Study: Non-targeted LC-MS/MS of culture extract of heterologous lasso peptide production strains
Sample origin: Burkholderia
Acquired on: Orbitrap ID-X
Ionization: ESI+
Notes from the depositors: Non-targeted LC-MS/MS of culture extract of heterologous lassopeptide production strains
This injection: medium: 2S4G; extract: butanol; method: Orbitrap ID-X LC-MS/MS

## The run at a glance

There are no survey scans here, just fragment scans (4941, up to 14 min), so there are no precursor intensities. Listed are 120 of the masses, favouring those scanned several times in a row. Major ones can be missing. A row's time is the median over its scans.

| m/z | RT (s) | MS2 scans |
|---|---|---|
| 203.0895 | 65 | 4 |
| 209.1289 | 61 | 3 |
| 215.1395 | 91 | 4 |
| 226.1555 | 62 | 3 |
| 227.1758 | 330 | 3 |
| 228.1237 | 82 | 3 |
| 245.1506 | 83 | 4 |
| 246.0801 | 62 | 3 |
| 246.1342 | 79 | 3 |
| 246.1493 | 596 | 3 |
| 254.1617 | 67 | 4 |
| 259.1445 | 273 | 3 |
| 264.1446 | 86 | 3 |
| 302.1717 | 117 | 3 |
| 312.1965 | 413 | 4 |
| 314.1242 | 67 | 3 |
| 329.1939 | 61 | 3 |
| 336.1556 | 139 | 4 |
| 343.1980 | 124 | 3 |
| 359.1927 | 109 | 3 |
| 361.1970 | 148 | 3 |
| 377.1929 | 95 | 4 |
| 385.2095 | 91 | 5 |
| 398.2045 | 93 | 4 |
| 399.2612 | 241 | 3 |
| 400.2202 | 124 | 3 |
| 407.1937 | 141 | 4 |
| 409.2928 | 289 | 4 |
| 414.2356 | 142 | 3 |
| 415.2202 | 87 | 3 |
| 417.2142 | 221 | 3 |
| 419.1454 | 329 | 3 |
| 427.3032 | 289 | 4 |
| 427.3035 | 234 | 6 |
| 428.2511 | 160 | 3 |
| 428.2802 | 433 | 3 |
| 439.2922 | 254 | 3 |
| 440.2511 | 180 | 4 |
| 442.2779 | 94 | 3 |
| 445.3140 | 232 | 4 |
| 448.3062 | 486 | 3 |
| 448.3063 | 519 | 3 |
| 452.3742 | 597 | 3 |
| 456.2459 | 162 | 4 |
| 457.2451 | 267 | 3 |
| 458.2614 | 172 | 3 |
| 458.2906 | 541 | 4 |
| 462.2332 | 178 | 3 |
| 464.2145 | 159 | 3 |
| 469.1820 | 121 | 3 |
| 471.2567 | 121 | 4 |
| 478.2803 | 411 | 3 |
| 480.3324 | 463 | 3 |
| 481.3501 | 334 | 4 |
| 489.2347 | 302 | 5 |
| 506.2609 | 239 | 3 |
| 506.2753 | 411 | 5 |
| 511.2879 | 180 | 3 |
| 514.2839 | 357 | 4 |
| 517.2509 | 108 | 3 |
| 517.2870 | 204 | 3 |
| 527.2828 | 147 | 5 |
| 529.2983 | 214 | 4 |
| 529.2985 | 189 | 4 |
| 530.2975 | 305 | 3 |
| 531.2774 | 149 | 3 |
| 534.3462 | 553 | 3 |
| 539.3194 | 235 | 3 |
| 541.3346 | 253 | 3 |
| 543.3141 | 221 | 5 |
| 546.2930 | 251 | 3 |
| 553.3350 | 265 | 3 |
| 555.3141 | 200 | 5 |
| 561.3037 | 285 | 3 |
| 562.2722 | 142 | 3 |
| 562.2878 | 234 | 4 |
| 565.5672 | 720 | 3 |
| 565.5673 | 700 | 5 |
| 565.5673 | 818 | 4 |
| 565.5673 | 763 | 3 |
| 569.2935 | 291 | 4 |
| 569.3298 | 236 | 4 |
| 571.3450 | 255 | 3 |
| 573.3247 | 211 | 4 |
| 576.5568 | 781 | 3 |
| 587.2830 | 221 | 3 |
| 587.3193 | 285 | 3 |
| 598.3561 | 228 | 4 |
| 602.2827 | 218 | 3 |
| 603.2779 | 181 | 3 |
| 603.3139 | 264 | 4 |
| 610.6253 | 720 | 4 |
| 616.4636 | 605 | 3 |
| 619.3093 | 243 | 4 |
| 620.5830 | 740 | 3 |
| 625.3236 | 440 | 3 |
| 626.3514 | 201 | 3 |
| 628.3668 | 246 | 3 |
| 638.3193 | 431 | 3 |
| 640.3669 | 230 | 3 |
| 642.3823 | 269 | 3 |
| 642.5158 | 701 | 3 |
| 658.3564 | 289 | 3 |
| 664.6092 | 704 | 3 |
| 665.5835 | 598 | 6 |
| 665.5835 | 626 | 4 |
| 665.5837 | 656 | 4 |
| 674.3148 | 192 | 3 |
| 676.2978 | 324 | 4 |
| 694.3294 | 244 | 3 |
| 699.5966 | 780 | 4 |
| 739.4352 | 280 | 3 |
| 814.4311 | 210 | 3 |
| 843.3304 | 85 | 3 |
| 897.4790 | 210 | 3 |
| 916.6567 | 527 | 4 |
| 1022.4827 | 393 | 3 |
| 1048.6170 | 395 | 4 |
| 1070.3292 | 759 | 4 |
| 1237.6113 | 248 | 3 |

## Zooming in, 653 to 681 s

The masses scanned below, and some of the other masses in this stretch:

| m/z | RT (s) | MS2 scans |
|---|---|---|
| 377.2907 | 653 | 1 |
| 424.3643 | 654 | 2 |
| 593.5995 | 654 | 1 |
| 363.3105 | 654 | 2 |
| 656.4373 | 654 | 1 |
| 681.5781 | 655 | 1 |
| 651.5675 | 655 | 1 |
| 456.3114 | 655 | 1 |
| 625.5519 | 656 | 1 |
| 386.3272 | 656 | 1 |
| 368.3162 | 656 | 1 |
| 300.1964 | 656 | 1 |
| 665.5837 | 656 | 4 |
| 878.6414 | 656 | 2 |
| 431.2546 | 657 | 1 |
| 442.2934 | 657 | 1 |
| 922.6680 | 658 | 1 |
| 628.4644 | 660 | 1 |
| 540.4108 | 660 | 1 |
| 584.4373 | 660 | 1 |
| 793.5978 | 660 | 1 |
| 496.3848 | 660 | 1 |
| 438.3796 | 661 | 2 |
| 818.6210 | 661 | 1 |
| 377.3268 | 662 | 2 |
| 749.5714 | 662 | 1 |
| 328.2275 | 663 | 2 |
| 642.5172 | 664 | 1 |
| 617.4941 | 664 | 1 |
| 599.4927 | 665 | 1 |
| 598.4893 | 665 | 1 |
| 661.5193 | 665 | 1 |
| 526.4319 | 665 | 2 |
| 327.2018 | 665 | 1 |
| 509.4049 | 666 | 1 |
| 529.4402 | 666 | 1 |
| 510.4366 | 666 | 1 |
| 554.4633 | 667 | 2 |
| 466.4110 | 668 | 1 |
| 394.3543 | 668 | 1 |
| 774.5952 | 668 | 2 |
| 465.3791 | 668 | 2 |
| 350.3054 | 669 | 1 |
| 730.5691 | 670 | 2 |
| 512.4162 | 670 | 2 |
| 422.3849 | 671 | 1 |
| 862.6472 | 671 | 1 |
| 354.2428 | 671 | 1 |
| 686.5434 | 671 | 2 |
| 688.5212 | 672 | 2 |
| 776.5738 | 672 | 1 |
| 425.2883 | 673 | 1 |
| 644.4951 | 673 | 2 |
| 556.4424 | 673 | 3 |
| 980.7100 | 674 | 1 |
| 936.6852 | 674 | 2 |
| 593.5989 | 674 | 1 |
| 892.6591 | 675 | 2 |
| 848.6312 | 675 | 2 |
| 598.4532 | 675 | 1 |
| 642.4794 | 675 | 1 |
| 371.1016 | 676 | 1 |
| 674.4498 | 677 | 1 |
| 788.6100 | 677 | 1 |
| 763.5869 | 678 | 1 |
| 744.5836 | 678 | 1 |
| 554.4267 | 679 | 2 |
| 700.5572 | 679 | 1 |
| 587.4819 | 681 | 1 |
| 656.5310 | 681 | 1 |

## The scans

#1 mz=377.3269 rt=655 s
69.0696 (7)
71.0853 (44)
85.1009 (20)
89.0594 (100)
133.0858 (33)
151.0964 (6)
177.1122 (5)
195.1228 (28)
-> Tentatively 2-[2-[2-(2-tridecoxyethoxy)ethoxy]ethoxy]ethanol, CCCCCCCCCCCCCOCCOCCOCCOCCO or a related isomer (C21H44O5, [M+H]+). (p = 0.58). Likely class: Organooxygen compounds.
Assigned peaks:
  195.1228 = C8H19O5+
  151.0964 = C6H15O4+
  85.1009 = C6H13+
  71.0853 = C5H11+
  69.0696 = C5H9+

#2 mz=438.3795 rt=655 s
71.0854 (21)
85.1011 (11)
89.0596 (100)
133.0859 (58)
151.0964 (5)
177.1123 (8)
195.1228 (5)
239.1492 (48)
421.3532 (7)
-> Ion C23H52NO6+, likely [M+NH4]+ of C23H48O6; structure open. (p = 0.88). Likely class: Organooxygen compounds.
Assigned peaks:
  421.3532 = C23H49O6+
  239.1492 = C10H23O6+
  195.1228 = C8H19O5+
  151.0964 = C6H15O4+
  85.1011 = C6H13+
  71.0854 = C5H11+
Possible structures for C23H48O6 [M+NH4]+ (probability):
  2-[2-[2-[2-(2-tridecoxyethoxy)ethoxy]ethoxy]ethoxy]ethanol, CCCCCCCCCCCCCOCCOCCOCCOCCOCCO 0.13
  CCCCCCCCCCCC(C)OCCOCCOCCOCCOCCO (in silico) 0.08
  CCCCCCCC(CCCCC)OCCOCCOCCOCCOCCO 0.03
  something else 0.76

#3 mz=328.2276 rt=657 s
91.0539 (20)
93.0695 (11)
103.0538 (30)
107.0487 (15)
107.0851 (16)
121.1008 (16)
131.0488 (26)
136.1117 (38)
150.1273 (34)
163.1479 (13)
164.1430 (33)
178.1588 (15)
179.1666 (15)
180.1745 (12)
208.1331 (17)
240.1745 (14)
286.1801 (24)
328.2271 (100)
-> Ion C21H30NO2+, likely [M+H]+ of C21H29NO2; structure open. (p = 0.85). Likely class: Carboxylic acids and derivatives.
Assigned peaks:
  328.2271 = C21H30NO2+ precursor
  286.1801 = C18H24NO2+
  240.1745 = C17H22N+
  208.1331 = C12H18NO2+
  180.1745 = C12H22N+
  178.1588 = C12H20N+
  164.1430 = C11H18N+
  163.1479 = C12H19+
  150.1273 = C10H16N+
  136.1117 = C9H14N+
  131.0488 = C9H7O+
  121.1008 = C9H13+
  107.0851 = C8H11+
  107.0487 = C7H7O+
  103.0538 = C8H7+
  93.0695 = C7H9+
  91.0539 = C7H7+

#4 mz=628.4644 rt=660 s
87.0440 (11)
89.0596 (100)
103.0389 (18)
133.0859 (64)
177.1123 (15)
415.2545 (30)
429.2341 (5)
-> Ion C31H66NO11+, likely [M+NH4]+ of C31H62O11; structure open. (p = 0.98).
Assigned peaks:
  429.2341 = C18H37O11+
  415.2545 = C18H39O10+
  177.1123 = C8H17O4+
  133.0859 = C6H13O3+
  103.0389 = C4H7O3+
  89.0596 = C4H9O2+
  87.0440 = C4H7O2+

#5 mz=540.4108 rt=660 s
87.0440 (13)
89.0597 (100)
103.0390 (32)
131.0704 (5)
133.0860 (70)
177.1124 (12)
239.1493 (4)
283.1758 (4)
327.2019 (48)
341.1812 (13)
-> Ion C27H58NO9+, likely [M+NH4]+ of C27H54O9; structure open. (p = 0.98). Likely class: Carboxylic acids and derivatives.
Assigned peaks:
  341.1812 = C14H29O9+
  327.2019 = C14H31O8+
  283.1758 = C12H27O7+
  239.1493 = C10H23O6+
  177.1124 = C8H17O4+
  133.0860 = C6H13O3+
  131.0704 = C6H11O3+
  103.0390 = C4H7O3+
  89.0597 = C4H9O2+
  87.0440 = C4H7O2+
Possible structures for C27H54O9 [M+NH4]+ (probability):
  CCCCCCCCCCCCCOCCOCCOCCOCCOCCOCCOCC(=O)O 0.27
  CCCCCCCCCCCCCOC(=O)COCCOCCOCCOCCOCCOCCO (in silico) 0.03
  something else 0.70

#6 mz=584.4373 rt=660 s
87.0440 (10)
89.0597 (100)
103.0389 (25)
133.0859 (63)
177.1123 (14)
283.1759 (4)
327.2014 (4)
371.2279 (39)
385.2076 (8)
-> Ion C29H62NO10+, likely [M+NH4]+ of C29H58O10; structure open. (p = 0.99).
Assigned peaks:
  385.2076 = C16H33O10+
  371.2279 = C16H35O9+
  327.2014 = C14H31O8+
  283.1759 = C12H27O7+
  177.1123 = C8H17O4+
  133.0859 = C6H13O3+
  103.0389 = C4H7O3+
  89.0597 = C4H9O2+
  87.0440 = C4H7O2+
Possible structures for C29H58O10 [M+NH4]+ (probability):
  CCCCCCCCCCCCC(=O)OCCOCCOCCOCCOCCOCCOCCOCCO (in silico) 0.11
  something else 0.89

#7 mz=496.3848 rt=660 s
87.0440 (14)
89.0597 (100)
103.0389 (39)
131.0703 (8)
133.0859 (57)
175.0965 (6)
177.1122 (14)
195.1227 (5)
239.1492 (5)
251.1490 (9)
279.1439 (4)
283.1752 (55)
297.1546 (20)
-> Ion C25H54NO8+, likely [M+NH4]+ of C25H50O8; structure open. (p = 0.94). Likely class: Carboxylic acids and derivatives.
Assigned peaks:
  297.1546 = C12H25O8+
  283.1752 = C12H27O7+
  251.1490 = C11H23O6+
  239.1492 = C10H23O6+
  195.1227 = C8H19O5+
  177.1122 = C8H17O4+
  175.0965 = C8H15O4+
  133.0859 = C6H13O3+
  131.0703 = C6H11O3+
  103.0389 = C4H7O3+
  89.0597 = C4H9O2+
  87.0440 = C4H7O2+
Possible structures for C25H50O8 [M+NH4]+ (probability):
  CCCCCCCCCCCCCOCCOCCOCCOCCOCCOCC(=O)O 0.07
  CCCCCCCCCCCCCOC(=O)COCCOCCOCCOCCOCCO (in silico) 0.03
  something else 0.90

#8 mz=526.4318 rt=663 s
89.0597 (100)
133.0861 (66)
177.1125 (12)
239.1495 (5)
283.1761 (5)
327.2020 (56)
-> Ion C27H60NO8+, likely [M+NH4]+ of C27H56O8; structure open. (p = 0.99). Likely class: Organooxygen compounds.
Assigned peaks:
  327.2020 = C14H31O8+
  283.1761 = C12H27O7+
  239.1495 = C10H23O6+
Possible structures for C27H56O8 [M+NH4]+ (probability):
  CCCCCCCCCCCCCOCCOCCOCCOCCOCCOCCOCCO 0.19
  CCCCCCCCCCCC(C)OCCOCCOCCOCCOCCOCCOCCO (in silico) 0.10
  something else 0.71

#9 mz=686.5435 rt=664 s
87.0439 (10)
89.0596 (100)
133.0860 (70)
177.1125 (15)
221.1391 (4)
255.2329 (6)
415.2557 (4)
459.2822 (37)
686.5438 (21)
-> Ion C35H76NO11+, likely [M+NH4]+ of C35H72O11; structure open. (p = 0.92).
Assigned peaks:
  686.5438 = C35H76NO11+ precursor
  415.2557 = C18H39O10+
  255.2329 = C16H31O2+
  221.1391 = C10H21O5+
  177.1125 = C8H17O4+
  133.0860 = C6H13O3+
  89.0596 = C4H9O2+
  87.0439 = C4H7O2+
Possible structures for C35H72O11 [M+NH4]+ (probability):
  CCCCCCCCCCCCCCCOCCOCCOCCOCCOCCOCCOCCOCCOCCOCCO 0.33
  CCCCCCCCCCCCCC(C)OCCOCCOCCOCCOCCOCCOCCOCCOCCOCCO (in silico) 0.04
  something else 0.63

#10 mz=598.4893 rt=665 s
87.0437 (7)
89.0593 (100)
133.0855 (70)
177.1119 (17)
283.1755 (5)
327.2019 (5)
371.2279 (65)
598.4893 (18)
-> Ion C31H68NO9+, likely [M+NH4]+ of C31H64O9; structure open. (p = 0.93).
Assigned peaks:
  598.4893 = C31H68NO9+ precursor
  371.2279 = C16H35O9+
  327.2019 = C14H31O8+
  283.1755 = C12H27O7+
  87.0437 = C4H7O2+
Possible structures for C31H64O9 [M+NH4]+ (probability):
  CCCCCCCCCCCCCCCOCCOCCOCCOCCOCCOCCOCCOCCO 0.26
  CCCCCCCCCCCCCC(C)OCCOCCOCCOCCOCCOCCOCCOCCO (in silico) 0.05
  CC(C)CCCC(C)CCCC(C)CCOCCOCCOCCOCCOCCOCCOCCOCCO 0.04
  something else 0.65

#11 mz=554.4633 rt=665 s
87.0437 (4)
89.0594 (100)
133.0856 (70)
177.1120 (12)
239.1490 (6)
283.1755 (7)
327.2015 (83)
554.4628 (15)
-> Ion C29H64NO8+, likely [M+NH4]+ of C29H60O8; structure open. (p = 0.99).
Assigned peaks:
  554.4628 = C29H64NO8+ precursor
  327.2015 = C14H31O8+
  283.1755 = C12H27O7+
  239.1490 = C10H23O6+
  87.0437 = C4H7O2+
Possible structures for C29H60O8 [M+NH4]+ (probability):
  CCCCCCCCCCCCCCCOCCOCCOCCOCCOCCOCCOCCO 0.24
  CCCCCCCCCCCCCC(C)OCCOCCOCCOCCOCCOCCOCCO (in silico) 0.06
  something else 0.70

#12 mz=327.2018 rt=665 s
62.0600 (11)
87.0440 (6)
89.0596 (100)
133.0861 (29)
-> [M+H]+ of C14H30O8: heptaethylene glycol, OCCOCCOCCOCCOCCOCCOCCO, or an isomer much like it. (p = 0.92). Likely class: Organooxygen compounds.
Assigned peaks:
  133.0861 = C6H13O3+
  89.0596 = C4H9O2+
  87.0440 = C4H7O2+
Possible structures for C14H30O8 [M+H]+ (probability):
  heptaethylene glycol, OCCOCCOCCOCCOCCOCCOCCO 0.48
  something else 0.52

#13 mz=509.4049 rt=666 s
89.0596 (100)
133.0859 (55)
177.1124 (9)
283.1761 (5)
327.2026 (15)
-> Ion C27H57O8+, likely [M+H]+ of C27H56O8; structure open. (p = 0.97). Likely class: Organooxygen compounds.
Assigned peaks:
  327.2026 = C14H31O8+
  283.1761 = C12H27O7+
Possible structures for C27H56O8 [M+H]+ (probability):
  CCCCCCCCCCCCCOCCOCCOCCOCCOCCOCCOCCO 0.17
  CCCCCCCCCCCC(C)OCCOCCOCCOCCOCCOCCOCCO (in silico) 0.08
  CC(C)CCCCCCCCCCOCCOCCOCCOCCOCCOCCOCCO 0.04
  something else 0.71

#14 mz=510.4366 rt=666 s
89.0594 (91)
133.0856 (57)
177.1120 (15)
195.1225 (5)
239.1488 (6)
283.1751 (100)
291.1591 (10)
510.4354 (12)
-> Ion C27H60NO7+, likely [M+NH4]+ of C27H56O7; structure open. (p = 0.96).
Assigned peaks:
  510.4354 = C27H60NO7+ precursor
  283.1751 = C12H27O7+
  239.1488 = C10H23O6+
  195.1225 = C8H19O5+
Possible structures for C27H56O7 [M+NH4]+ (probability):
  CCCCCCCCCCCCCCCOCCOCCOCCOCCOCCOCCO 0.36
  CCCCCCCCCCCCCC(C)OCCOCCOCCOCCOCCOCCO (in silico) 0.07
  something else 0.57

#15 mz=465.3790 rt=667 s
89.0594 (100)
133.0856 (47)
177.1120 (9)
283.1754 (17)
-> Ion C25H53O7+, likely [M+H]+ of C25H52O7; structure open. (p = 0.99). Likely class: Organooxygen compounds.
Assigned peaks:
  283.1754 = C12H27O7+
Possible structures for C25H52O7 [M+H]+ (probability):
  CCCCCCCCCCCCCOCCOCCOCCOCCOCCOCCO 0.18
  CCCCCCCCCCCC(C)OCCOCCOCCOCCOCCOCCO (in silico) 0.09
  something else 0.73

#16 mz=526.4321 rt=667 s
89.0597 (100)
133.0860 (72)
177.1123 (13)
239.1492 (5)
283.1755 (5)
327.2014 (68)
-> Ion C27H60NO8+, likely [M+NH4]+ of C27H56O8; structure open. (p = 0.99). Likely class: Organooxygen compounds.
Assigned peaks:
  327.2014 = C14H31O8+
  283.1755 = C12H27O7+
  239.1492 = C10H23O6+
Possible structures for C27H56O8 [M+NH4]+ (probability):
  CCCCCCCCCCCCCOCCOCCOCCOCCOCCOCCOCCO 0.19
  CCCCCCCCCCCC(C)OCCOCCOCCOCCOCCOCCOCCO (in silico) 0.10
  something else 0.71

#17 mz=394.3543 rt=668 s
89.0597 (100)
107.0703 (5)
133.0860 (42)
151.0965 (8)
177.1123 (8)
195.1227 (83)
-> Ion C21H48NO5+, likely [M+NH4]+ of C21H44O5; structure open. (p = 0.98). Likely class: Organooxygen compounds.
Assigned peaks:
  195.1227 = C8H19O5+
  151.0965 = C6H15O4+
  107.0703 = C4H11O3+
Possible structures for C21H44O5 [M+NH4]+ (probability):
  2-[2-[2-(2-tridecoxyethoxy)ethoxy]ethoxy]ethanol, CCCCCCCCCCCCCOCCOCCOCCOCCO 0.13
  2-[2-[2-(2-tridecan-7-yloxyethoxy)ethoxy]ethoxy]ethanol, CCCCCCC(CCCCCC)OCCOCCOCCOCCO 0.06
  CCCCCCCCCCCC(C)OCCOCCOCCOCCO (in silico) 0.04
  something else 0.77

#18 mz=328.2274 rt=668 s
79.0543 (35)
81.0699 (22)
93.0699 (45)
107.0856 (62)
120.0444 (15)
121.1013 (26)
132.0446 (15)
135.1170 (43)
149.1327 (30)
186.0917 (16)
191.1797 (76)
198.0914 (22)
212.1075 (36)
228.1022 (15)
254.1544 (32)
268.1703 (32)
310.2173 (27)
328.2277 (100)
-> Composition C21H30NO2+; not identified further. (p = 0.99).
Assigned peaks:
  328.2277 = C21H30NO2+ precursor
  310.2173 = C21H28NO+
  268.1703 = C18H22NO+
  254.1544 = C17H20NO+
  228.1022 = C14H14NO2+
  212.1075 = C14H14NO+
  198.0914 = C13H12NO+
  191.1797 = C14H23+
  186.0917 = C12H12NO+
  149.1327 = C11H17+
  135.1170 = C10H15+
  132.0446 = C8H6NO+
  121.1013 = C9H13+
  120.0444 = C7H6NO+
  107.0856 = C8H11+
  93.0699 = C7H9+
  81.0699 = C6H9+
  79.0543 = C6H7+

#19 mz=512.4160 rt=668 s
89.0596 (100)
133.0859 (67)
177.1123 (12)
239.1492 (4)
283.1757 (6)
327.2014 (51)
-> Ion C26H58NO8+, likely [M+NH4]+ of C26H54O8; structure open. (p = 0.96). Likely class: Organooxygen compounds.
Assigned peaks:
  327.2014 = C14H31O8+
  283.1757 = C12H27O7+
  239.1492 = C10H23O6+
  177.1123 = C8H17O4+
  133.0859 = C6H13O3+
  89.0596 = C4H9O2+

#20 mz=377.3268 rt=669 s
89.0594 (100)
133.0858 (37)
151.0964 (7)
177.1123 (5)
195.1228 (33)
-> Ion C21H45O5+, likely [M+H]+ of C21H44O5; structure open. (p = 0.98). Likely class: Organooxygen compounds.
Assigned peaks:
  195.1228 = C8H19O5+
  151.0964 = C6H15O4+
Possible structures for C21H44O5 [M+H]+ (probability):
  2-[2-[2-(2-tridecoxyethoxy)ethoxy]ethoxy]ethanol, CCCCCCCCCCCCCOCCOCCOCCOCCO 0.46
  2-[2-[2-[2-(11-methyldodecoxy)ethoxy]ethoxy]ethoxy]ethanol, CC(C)CCCCCCCCCCOCCOCCOCCOCCO 0.03
  something else 0.51

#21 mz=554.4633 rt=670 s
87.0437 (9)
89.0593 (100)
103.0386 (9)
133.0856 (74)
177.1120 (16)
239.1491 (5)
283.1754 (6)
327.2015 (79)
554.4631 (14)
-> Ion C29H64NO8+, likely [M+NH4]+ of C29H60O8; structure open. (p = 0.98).
Assigned peaks:
  554.4631 = C29H64NO8+ precursor
  327.2015 = C14H31O8+
  283.1754 = C12H27O7+
  239.1491 = C10H23O6+
  103.0386 = C4H7O3+
  87.0437 = C4H7O2+
Possible structures for C29H60O8 [M+NH4]+ (probability):
  CCCCCCCCCCCCCCCOCCOCCOCCOCCOCCOCCOCCO 0.24
  CCCCCCCCCCCCCC(C)OCCOCCOCCOCCOCCOCCOCCO (in silico) 0.06
  something else 0.70

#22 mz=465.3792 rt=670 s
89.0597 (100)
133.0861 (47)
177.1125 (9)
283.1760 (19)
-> Ion C25H53O7+, likely [M+H]+ of C25H52O7; structure open. (p = 0.99). Likely class: Organooxygen compounds.
Assigned peaks:
  283.1760 = C12H27O7+
Possible structures for C25H52O7 [M+H]+ (probability):
  CCCCCCCCCCCCCOCCOCCOCCOCCOCCOCCO 0.18
  CCCCCCCCCCCC(C)OCCOCCOCCOCCOCCOCCO (in silico) 0.09
  something else 0.73

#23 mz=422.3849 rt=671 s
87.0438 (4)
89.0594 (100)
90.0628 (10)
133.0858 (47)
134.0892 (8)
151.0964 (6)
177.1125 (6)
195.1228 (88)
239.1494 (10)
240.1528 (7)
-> Ion C23H52NO5+, likely [M+NH4]+ of C23H48O5; structure open. (p = 0.92).
Assigned peaks:
  195.1228 = C8H19O5+
  151.0964 = C6H15O4+
  87.0438 = C4H7O2+
Possible structures for C23H48O5 [M+NH4]+ (probability):
  2-[2-[2-(2-pentadecoxyethoxy)ethoxy]ethoxy]ethanol, CCCCCCCCCCCCCCCOCCOCCOCCOCCO 0.48
  something else 0.52

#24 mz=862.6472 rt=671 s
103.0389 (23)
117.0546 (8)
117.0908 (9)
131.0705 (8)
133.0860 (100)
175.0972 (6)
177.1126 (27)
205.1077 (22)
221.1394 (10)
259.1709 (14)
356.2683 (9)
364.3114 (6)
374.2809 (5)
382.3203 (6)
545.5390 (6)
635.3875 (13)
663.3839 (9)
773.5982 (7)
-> Ion C43H92NO15+, likely [M+NH4]+ of C43H88O15; structure open. (p = 0.91). Likely class: Organooxygen compounds.
Assigned peaks:
  635.3875 = C28H59O15+
  221.1394 = C10H21O5+
  205.1077 = C9H17O5+
  177.1126 = C8H17O4+
  175.0972 = C8H15O4+
  133.0860 = C6H13O3+
  131.0705 = C6H11O3+
  117.0908 = C6H13O2+
  117.0546 = C5H9O3+
  103.0389 = C4H7O3+
Possible structures for C43H88O15 [M+NH4]+ (probability):
  CCCCCCCCCCCCCCCOCCOCCOCCOCCOCCOCCOCCOCCOCCOCCOCCOCCOCCOCCO 0.52
  something else 0.48

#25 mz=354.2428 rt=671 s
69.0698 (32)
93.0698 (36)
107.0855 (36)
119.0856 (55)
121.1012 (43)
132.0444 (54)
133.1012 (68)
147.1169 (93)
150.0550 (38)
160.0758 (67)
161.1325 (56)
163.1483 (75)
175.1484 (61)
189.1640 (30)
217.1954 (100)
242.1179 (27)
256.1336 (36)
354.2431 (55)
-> Composition C23H32NO2+; not identified further. (p = 0.96).
Assigned peaks:
  354.2431 = C23H32NO2+ precursor
  256.1336 = C16H18NO2+
  242.1179 = C15H16NO2+
  217.1954 = C16H25+
  189.1640 = C14H21+
  175.1484 = C13H19+
  163.1483 = C12H19+
  161.1325 = C12H17+
  160.0758 = C10H10NO+
  150.0550 = C8H8NO2+
  147.1169 = C11H15+
  133.1012 = C10H13+
  132.0444 = C8H6NO+
  121.1012 = C9H13+
  119.0856 = C9H11+
  107.0855 = C8H11+
  93.0698 = C7H9+
  69.0698 = C5H9+

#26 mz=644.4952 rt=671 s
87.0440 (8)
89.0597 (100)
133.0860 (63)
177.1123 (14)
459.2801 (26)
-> Level 3: related to the [M+NH4]+ ion of Polidocanol, CCCCCCCCCCCCOCCOCCOCCOCCOCCOCCOCCOCCOCCO, with +C2H4O (+44.0262 Da). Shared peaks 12, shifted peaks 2. So [M+NH4]+ of C32H66O11. The formula is firmer than the structure.
Assigned peaks:
  459.2801 = C20H43O11+
  177.1123 = C8H17O4+
  133.0860 = C6H13O3+
  89.0597 = C4H9O2+
  87.0440 = C4H7O2+

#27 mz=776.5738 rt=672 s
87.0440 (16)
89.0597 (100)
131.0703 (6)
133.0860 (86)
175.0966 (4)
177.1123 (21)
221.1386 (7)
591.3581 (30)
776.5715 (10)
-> Best ion formula, uncertain: C38H82NO14+. (p = 0.50). Likely class: Organooxygen compounds.
Assigned peaks:
  776.5715 = C38H82NO14+ precursor
  591.3581 = C26H55O14+
  221.1386 = C10H21O5+
  177.1123 = C8H17O4+
  175.0966 = C8H15O4+
  133.0860 = C6H13O3+
  131.0703 = C6H11O3+
  89.0597 = C4H9O2+
  87.0440 = C4H7O2+
Possible structures for C38H78O14 [M+NH4]+ (probability):
  CCCCCCCCCCCCOCCOCCOCCOCCOCCOCCOCCOCCOCCOCCOCCOCCOCCO 0.42
  something else 0.58

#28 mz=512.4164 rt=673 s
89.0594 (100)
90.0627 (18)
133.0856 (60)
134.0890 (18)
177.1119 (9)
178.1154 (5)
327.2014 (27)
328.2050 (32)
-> Ion C26H58NO8+, likely [M+NH4]+ of C26H54O8; structure open. (p = 0.93). Likely class: Organooxygen compounds.
Assigned peaks:
  327.2014 = C14H31O8+
  177.1119 = C8H17O4+
  133.0856 = C6H13O3+
  89.0594 = C4H9O2+

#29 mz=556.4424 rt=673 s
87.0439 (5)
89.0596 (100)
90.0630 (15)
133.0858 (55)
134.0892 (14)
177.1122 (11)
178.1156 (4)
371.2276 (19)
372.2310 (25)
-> [M+NH4]+ of C28H58O9; probably Octaethylene glycol monododecyl ether, CCCCCCCCCCCCOCCOCCOCCOCCOCCOCCOCCOCCO or a near isomer. (p = 0.73). Likely class: Organooxygen compounds.
Assigned peaks:
  371.2276 = C16H35O9+
  177.1122 = C8H17O4+
  133.0858 = C6H13O3+
  89.0596 = C4H9O2+
  87.0439 = C4H7O2+

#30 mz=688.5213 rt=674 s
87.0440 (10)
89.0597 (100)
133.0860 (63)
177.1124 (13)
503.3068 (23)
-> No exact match. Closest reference: Polidocanol, CCCCCCCCCCCCOCCOCCOCCOCCOCCOCCOCCOCCOCCO ([M+NH4]+ 600.4681), shifted by +88.0524 (+C4H8O2). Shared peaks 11, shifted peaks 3. Formula C34H70O12, [M+NH4]+. The link is tentative.
Assigned peaks:
  503.3068 = C22H47O12+
  177.1124 = C8H17O4+
  133.0860 = C6H13O3+
  89.0597 = C4H9O2+
  87.0440 = C4H7O2+

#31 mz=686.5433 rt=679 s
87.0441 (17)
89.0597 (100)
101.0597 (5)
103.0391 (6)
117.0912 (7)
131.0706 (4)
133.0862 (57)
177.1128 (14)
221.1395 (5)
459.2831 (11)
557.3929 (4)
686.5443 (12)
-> Ion C35H76NO11+, likely [M+NH4]+ of C35H72O11; structure open. (p = 0.89).
Assigned peaks:
  686.5443 = C35H76NO11+ precursor
  177.1128 = C8H17O4+
  133.0862 = C6H13O3+
  131.0706 = C6H11O3+
  117.0912 = C6H13O2+
  103.0391 = C4H7O3+
  101.0597 = C5H9O2+
  89.0597 = C4H9O2+
  87.0441 = C4H7O2+
Possible structures for C35H72O11 [M+NH4]+ (probability):
  CCCCCCCCCCCCCCCOCCOCCOCCOCCOCCOCCOCCOCCOCCOCCO 0.33
  CCCCCCCCCCCCCC(C)OCCOCCOCCOCCOCCOCCOCCOCCOCCOCCO (in silico) 0.04
  something else 0.63

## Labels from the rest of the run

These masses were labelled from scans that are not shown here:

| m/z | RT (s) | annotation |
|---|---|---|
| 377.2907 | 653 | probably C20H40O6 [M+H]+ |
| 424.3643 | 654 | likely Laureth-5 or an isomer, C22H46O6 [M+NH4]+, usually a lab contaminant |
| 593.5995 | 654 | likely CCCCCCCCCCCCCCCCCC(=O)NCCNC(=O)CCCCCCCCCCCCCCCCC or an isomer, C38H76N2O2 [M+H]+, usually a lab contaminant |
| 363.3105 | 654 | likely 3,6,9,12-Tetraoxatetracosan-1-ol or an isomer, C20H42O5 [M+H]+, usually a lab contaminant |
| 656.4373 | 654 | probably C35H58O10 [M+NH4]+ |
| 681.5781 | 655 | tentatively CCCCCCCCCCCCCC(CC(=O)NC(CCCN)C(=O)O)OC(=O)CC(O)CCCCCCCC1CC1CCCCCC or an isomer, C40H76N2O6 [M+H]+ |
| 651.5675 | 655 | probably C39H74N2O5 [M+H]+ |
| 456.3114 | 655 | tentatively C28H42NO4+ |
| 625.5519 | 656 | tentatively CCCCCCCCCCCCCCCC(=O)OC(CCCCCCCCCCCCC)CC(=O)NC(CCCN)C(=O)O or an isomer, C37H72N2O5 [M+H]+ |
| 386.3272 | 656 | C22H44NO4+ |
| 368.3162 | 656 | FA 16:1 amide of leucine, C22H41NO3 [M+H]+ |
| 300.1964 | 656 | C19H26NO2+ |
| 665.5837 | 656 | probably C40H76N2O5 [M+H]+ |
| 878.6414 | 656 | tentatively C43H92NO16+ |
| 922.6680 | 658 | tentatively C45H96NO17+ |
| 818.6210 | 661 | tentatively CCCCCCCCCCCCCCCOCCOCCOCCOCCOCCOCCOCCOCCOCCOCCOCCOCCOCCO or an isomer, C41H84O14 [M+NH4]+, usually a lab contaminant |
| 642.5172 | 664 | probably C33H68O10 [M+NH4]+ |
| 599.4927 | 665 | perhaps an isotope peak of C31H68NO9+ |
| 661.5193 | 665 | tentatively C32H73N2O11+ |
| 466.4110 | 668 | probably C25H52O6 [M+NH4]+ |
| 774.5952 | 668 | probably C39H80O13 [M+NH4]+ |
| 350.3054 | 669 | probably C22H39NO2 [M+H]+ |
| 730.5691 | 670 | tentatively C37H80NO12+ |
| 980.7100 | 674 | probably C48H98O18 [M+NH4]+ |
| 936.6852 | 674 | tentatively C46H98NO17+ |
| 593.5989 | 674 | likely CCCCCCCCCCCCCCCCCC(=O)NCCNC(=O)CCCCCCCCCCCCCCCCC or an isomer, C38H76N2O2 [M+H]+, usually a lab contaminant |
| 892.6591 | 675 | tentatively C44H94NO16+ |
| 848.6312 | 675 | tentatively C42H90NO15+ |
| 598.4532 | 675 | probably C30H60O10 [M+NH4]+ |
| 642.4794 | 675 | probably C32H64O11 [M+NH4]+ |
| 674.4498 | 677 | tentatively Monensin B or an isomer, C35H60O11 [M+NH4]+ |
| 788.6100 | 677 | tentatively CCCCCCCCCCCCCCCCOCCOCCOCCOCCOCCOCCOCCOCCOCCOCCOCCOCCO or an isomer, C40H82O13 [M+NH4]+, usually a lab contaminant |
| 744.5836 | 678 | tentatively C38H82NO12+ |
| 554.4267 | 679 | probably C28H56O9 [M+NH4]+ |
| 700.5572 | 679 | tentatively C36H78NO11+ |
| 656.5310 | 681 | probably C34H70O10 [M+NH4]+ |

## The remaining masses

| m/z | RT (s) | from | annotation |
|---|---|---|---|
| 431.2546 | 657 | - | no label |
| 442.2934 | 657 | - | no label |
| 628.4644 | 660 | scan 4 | probably C31H62O11 [M+NH4]+ |
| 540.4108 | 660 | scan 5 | probably C27H54O9 [M+NH4]+ |
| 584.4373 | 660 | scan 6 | probably C29H58O10 [M+NH4]+ |
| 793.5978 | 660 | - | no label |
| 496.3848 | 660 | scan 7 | probably C25H50O8 [M+NH4]+ |
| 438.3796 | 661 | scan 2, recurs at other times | probably C23H48O6 [M+NH4]+ (perhaps background, or a peak's tail) |
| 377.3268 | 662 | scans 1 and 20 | tentatively 2-[2-[2-(2-tridecoxyethoxy)ethoxy]ethoxy]ethanol or an isomer, C21H44O5 [M+H]+, usually a lab contaminant |
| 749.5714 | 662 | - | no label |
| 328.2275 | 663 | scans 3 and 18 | probably C21H29NO2 [M+H]+ |
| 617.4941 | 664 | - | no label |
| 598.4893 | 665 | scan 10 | probably C31H64O9 [M+NH4]+ |
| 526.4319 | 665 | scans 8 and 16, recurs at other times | probably C27H56O8 [M+NH4]+ (perhaps background, or a peak's tail) |
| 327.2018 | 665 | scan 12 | heptaethylene glycol or an isomer, C14H30O8 [M+H]+, usually a lab contaminant |
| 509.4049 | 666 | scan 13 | probably C27H56O8 [M+H]+ |
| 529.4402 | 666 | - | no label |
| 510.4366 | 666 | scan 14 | probably C27H56O7 [M+NH4]+ |
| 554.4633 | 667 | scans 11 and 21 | probably C29H60O8 [M+NH4]+ |
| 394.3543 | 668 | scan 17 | probably C21H44O5 [M+NH4]+ |
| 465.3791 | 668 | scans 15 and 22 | probably C25H52O7 [M+H]+ |
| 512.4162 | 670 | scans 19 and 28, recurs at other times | probably C26H54O8 [M+NH4]+ (perhaps background, or a peak's tail) |
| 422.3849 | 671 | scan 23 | probably C23H48O5 [M+NH4]+ |
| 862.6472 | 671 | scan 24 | probably C43H88O15 [M+NH4]+ |
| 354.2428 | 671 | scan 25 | C23H32NO2+ |
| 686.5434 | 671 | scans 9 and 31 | probably C35H72O11 [M+NH4]+ |
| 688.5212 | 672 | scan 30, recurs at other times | probably C34H70O12 [M+NH4]+ (perhaps background, or a peak's tail) |
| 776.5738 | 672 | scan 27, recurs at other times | tentatively C38H82NO14+ (perhaps background, or a peak's tail) |
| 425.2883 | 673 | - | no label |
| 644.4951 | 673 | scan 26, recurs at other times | probably C32H66O11 [M+NH4]+ (perhaps background, or a peak's tail) |
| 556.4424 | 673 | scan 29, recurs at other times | likely Octaethylene glycol monododecyl ether or an isomer, C28H58O9 [M+NH4]+, usually a lab contaminant (perhaps background, or a peak's tail) |
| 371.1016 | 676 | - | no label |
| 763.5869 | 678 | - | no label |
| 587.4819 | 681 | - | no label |